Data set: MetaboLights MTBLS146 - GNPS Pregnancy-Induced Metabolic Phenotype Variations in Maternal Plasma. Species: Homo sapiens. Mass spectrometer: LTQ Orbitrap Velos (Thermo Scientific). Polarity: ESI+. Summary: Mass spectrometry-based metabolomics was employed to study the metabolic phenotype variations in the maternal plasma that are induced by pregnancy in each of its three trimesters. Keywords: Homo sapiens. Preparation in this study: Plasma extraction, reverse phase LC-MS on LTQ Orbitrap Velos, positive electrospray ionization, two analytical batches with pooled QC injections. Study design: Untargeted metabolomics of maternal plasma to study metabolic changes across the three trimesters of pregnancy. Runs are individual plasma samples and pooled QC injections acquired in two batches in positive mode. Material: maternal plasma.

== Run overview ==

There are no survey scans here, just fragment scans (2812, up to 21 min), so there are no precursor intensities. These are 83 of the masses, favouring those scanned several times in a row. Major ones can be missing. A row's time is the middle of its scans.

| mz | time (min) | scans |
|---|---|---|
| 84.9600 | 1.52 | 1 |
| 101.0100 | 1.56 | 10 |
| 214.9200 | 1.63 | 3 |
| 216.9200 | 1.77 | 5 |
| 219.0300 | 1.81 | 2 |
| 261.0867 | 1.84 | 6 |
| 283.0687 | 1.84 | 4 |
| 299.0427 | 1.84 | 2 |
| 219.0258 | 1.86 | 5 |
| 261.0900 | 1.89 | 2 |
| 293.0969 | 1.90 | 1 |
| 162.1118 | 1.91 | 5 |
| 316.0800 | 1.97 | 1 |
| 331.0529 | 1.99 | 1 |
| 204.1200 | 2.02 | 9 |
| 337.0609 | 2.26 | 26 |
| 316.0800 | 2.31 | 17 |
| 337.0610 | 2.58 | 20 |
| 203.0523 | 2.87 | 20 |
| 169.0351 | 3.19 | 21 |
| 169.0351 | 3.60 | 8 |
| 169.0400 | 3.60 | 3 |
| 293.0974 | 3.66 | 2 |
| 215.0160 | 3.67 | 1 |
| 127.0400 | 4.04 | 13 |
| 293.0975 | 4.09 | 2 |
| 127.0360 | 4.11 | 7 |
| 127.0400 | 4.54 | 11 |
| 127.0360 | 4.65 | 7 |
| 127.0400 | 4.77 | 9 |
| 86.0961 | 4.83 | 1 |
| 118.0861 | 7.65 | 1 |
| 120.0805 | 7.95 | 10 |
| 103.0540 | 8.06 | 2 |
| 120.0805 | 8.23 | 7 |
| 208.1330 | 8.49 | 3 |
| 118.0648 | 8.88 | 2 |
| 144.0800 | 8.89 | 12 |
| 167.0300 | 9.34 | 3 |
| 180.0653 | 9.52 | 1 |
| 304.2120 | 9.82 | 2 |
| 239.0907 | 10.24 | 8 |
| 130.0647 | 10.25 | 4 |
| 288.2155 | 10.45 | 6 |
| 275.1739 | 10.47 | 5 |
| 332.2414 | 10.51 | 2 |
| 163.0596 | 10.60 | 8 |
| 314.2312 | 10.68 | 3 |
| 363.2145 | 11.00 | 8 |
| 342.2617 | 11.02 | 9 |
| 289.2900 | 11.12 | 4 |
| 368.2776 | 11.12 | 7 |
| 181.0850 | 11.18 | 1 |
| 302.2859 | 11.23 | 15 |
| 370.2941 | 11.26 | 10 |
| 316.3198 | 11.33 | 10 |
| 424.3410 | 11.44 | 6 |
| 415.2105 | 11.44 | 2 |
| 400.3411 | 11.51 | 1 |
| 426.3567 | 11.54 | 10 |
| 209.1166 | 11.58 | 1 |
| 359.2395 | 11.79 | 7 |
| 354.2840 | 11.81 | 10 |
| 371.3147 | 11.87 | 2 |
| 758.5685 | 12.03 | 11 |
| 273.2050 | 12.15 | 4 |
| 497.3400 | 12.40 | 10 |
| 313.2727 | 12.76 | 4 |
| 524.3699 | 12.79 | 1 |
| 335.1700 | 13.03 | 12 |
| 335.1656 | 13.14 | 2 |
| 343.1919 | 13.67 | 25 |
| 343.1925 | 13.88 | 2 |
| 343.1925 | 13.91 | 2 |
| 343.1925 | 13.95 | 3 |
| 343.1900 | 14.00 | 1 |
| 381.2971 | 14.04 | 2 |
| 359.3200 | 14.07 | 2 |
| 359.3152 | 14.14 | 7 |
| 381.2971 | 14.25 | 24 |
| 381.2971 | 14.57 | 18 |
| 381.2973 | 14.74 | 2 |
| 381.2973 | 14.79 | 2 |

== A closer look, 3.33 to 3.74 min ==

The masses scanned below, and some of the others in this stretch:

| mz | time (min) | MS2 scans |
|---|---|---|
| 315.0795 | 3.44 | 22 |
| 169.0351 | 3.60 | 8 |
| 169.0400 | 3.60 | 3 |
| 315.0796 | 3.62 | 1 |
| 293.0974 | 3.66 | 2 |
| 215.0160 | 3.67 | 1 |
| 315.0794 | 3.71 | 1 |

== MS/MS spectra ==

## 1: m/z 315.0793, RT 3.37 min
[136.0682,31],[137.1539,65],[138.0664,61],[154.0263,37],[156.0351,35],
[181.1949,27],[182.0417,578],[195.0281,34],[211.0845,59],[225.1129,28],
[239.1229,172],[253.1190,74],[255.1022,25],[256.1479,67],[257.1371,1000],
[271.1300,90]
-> Ion formula probably C10H16N2NaO8+. A better scan would help confirm this. Some main peaks are unassigned, so the spectrum may be mixed.

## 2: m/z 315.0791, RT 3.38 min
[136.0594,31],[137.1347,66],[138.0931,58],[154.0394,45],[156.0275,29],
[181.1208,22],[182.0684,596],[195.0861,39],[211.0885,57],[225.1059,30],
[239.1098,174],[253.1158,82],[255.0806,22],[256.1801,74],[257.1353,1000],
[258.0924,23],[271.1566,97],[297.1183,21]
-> Ion formula probably C10H16N2NaO8+. A better scan would help confirm this. Some main peaks are unassigned, so the spectrum may be mixed.

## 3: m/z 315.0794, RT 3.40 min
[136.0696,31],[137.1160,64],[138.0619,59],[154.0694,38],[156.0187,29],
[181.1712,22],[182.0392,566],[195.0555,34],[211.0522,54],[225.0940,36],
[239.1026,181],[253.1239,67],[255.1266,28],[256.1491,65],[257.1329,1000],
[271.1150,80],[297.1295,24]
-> Ion formula probably C10H16N2NaO8+. A better scan would help confirm this. Some main peaks are unassigned, so the spectrum may be mixed.

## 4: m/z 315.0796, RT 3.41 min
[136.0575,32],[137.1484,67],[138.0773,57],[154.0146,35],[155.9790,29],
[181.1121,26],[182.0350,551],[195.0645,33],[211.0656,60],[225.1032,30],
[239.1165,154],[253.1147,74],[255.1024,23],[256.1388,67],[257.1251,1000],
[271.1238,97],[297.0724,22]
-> Ion formula probably C10H16N2NaO8+. A better scan would help confirm this. Some main peaks are unassigned, so the spectrum may be mixed.

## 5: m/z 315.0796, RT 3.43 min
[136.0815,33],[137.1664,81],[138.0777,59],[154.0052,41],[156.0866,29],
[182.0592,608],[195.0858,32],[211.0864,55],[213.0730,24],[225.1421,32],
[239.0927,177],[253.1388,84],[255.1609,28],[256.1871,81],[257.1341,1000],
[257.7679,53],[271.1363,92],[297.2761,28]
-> Ion formula probably C10H16N2NaO8+. A better scan would help confirm this. Some main peaks are unassigned, so the spectrum may be mixed.

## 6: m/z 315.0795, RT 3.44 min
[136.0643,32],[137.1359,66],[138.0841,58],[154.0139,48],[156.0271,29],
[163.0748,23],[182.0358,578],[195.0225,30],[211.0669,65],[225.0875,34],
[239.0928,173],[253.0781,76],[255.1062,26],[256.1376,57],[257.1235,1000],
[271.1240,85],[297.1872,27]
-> Ion formula probably C10H16N2NaO8+. A better scan would help confirm this. Some main peaks are unassigned, so the spectrum may be mixed.

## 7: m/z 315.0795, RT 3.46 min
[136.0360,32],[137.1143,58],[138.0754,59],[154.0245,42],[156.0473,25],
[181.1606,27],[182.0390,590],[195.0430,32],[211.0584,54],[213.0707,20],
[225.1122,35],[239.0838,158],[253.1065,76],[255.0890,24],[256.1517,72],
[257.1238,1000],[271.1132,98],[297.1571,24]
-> Ion formula probably C10H16N2NaO8+. A better scan would help confirm this. Some main peaks are unassigned, so the spectrum may be mixed.

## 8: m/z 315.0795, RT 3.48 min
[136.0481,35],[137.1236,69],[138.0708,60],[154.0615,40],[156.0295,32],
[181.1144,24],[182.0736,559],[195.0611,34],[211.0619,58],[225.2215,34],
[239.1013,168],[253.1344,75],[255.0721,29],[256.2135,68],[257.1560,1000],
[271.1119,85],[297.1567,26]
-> Ion formula probably C10H16N2NaO8+. A better scan would help confirm this. Some main peaks are unassigned, so the spectrum may be mixed.

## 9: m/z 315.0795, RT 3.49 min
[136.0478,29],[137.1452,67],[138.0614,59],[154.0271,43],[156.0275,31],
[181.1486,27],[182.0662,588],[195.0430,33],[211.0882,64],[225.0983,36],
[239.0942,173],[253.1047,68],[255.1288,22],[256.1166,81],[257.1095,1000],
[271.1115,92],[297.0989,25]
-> Ion formula probably C10H16N2NaO8+. A better scan would help confirm this. Some main peaks are unassigned, so the spectrum may be mixed.

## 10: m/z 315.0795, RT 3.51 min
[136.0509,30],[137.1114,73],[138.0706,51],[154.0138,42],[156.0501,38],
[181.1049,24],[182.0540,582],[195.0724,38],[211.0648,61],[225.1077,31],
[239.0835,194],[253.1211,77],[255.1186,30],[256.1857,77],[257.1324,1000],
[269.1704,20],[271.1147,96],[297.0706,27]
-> Ion formula probably C10H16N2NaO8+. A better scan would help confirm this. Some main peaks are unassigned, so the spectrum may be mixed.

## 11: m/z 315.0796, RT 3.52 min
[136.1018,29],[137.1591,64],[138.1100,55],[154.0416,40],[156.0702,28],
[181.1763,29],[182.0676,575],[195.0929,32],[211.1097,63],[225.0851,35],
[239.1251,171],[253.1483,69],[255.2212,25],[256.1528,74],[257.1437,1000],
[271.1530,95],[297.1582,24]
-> Ion formula probably C10H16N2NaO8+. A better scan would help confirm this. Some main peaks are unassigned, so the spectrum may be mixed.

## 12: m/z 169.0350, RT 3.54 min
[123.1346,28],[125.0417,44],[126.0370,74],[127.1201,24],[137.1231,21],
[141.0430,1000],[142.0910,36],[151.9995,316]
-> Ion formula probably C5H5N4O3+. A better scan would help confirm this.

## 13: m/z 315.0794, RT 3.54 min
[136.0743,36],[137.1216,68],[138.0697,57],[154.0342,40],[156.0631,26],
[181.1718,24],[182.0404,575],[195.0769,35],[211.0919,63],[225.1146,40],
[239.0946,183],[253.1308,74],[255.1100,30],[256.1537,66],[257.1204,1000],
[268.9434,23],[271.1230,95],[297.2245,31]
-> Ion formula probably C10H16N2NaO8+. A better scan would help confirm this. Some main peaks are unassigned, so the spectrum may be mixed.

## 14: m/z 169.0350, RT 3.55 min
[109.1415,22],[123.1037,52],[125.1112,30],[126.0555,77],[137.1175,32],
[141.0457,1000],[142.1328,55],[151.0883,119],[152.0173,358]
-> Ion formula probably C5H5N4O3+. A better scan would help confirm this. Some main peaks are unassigned, so the spectrum may be mixed.

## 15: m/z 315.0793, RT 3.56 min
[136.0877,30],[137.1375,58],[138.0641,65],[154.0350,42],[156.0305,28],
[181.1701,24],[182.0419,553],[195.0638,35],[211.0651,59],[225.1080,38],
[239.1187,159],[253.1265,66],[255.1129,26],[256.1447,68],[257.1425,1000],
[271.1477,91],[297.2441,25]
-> Ion formula probably C10H16N2NaO8+. A better scan would help confirm this. Some main peaks are unassigned, so the spectrum may be mixed.

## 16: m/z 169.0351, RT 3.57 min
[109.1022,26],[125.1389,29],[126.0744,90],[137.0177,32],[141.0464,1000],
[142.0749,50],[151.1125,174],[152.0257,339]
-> Ion formula probably C5H5N4O3+. A better scan would help confirm this. Some main peaks are unassigned, so the spectrum may be mixed.

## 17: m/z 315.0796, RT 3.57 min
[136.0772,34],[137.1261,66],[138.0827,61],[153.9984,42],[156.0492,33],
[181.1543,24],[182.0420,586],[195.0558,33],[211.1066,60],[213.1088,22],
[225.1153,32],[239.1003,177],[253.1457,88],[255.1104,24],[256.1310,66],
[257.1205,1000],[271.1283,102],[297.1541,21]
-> Ion formula probably C10H16N2NaO8+. A better scan would help confirm this. Some main peaks are unassigned, so the spectrum may be mixed.

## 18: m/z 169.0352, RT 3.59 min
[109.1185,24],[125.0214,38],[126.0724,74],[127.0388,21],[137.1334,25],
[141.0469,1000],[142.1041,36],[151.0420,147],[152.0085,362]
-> Ion formula probably C5H5N4O3+. A better scan would help confirm this. Some main peaks are unassigned, so the spectrum may be mixed.

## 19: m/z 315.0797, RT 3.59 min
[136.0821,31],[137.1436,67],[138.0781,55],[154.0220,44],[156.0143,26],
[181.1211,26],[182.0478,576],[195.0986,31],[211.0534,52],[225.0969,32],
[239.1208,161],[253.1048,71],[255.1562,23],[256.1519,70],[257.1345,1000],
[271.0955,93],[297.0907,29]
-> Ion formula probably C10H16N2NaO8+. Some main peaks are unassigned, so the spectrum may be mixed.

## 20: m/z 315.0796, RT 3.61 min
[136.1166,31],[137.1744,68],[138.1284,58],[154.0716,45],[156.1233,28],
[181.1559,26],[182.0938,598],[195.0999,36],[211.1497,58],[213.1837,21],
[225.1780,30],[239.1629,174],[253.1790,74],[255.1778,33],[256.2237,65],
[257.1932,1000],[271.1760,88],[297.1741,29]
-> Composition C10H16N2NaO8+; not identified further. A better scan would help confirm this. Some main peaks are unassigned, so the spectrum may be mixed.

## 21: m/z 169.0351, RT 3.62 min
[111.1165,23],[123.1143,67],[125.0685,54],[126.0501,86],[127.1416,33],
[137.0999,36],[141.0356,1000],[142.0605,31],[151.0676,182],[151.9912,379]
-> Composition C5H5N4O3+; not identified further. A better scan would help confirm this. Some main peaks are unassigned, so the spectrum may be mixed.

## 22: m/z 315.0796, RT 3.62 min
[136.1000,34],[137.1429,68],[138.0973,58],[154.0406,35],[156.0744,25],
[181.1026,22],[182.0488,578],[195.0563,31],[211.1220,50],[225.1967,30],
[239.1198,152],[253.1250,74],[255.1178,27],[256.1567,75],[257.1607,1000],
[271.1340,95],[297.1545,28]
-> Composition C10H16N2NaO8+; not identified further. A better scan would help confirm this. Some main peaks are unassigned, so the spectrum may be mixed.

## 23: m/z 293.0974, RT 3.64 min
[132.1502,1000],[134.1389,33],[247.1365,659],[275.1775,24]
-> Ion formula probably C10H17N2O8+. This ion alone may not settle the call. Some main peaks are unassigned, so the spectrum may be mixed.

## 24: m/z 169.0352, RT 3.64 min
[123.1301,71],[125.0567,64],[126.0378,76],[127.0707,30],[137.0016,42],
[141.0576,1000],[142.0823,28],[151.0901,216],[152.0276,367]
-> Ion formula probably C5H5N4O3+. A better scan would help confirm this. Some main peaks are unassigned, so the spectrum may be mixed.

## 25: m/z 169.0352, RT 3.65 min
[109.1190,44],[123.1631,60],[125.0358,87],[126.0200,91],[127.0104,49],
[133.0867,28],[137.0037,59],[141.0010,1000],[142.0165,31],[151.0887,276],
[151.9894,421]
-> Composition C5H5N4O3+; not identified further. A better scan would help confirm this. Some main peaks are unassigned, so the spectrum may be mixed.

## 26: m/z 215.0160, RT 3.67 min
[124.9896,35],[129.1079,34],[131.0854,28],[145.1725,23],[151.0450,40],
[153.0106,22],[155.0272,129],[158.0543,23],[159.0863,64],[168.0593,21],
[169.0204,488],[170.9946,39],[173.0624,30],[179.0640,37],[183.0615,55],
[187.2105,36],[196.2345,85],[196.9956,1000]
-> Composition C6H8NaO7+; not identified further. A better scan would help confirm this. Some main peaks are unassigned, so the spectrum may be mixed.

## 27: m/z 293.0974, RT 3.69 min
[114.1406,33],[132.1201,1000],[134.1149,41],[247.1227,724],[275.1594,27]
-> Ion formula probably C10H17N2O8+. This ion alone may not settle the call. Some main peaks are unassigned, so the spectrum may be mixed.

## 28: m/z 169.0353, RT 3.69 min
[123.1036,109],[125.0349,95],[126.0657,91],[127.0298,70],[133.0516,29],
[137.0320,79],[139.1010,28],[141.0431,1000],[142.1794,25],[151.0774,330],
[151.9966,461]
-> Composition C5H5N4O3+; not identified further. A better scan would help confirm this.

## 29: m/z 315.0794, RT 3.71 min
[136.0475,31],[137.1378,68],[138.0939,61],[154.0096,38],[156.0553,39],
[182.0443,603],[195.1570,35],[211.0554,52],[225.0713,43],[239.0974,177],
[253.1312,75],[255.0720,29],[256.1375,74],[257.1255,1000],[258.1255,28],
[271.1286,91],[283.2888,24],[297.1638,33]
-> Ion formula probably C10H16N2NaO8+. A better scan would help confirm this. Some main peaks are unassigned, so the spectrum may be mixed.

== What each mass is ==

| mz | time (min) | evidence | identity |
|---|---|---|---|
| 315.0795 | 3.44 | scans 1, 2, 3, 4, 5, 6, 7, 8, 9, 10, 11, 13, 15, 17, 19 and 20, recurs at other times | tentatively C10H16N2NaO8+ (the spectrum may be mixed) (perhaps background, or a peak's tail) |
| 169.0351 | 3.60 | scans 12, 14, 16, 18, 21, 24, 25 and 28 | tentatively C5H5N4O3+ |
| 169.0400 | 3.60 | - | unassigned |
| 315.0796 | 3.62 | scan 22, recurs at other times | probably C10H16N2NaO8+ (the spectrum may be mixed) (perhaps background, or a peak's tail) |
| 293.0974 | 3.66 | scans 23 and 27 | tentatively C10H17N2O8+ (the spectrum may be mixed) |
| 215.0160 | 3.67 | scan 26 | probably C6H8NaO7+ (the spectrum may be mixed) |
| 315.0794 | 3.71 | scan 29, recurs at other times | tentatively C10H16N2NaO8+ (the spectrum may be mixed) (perhaps background, or a peak's tail) |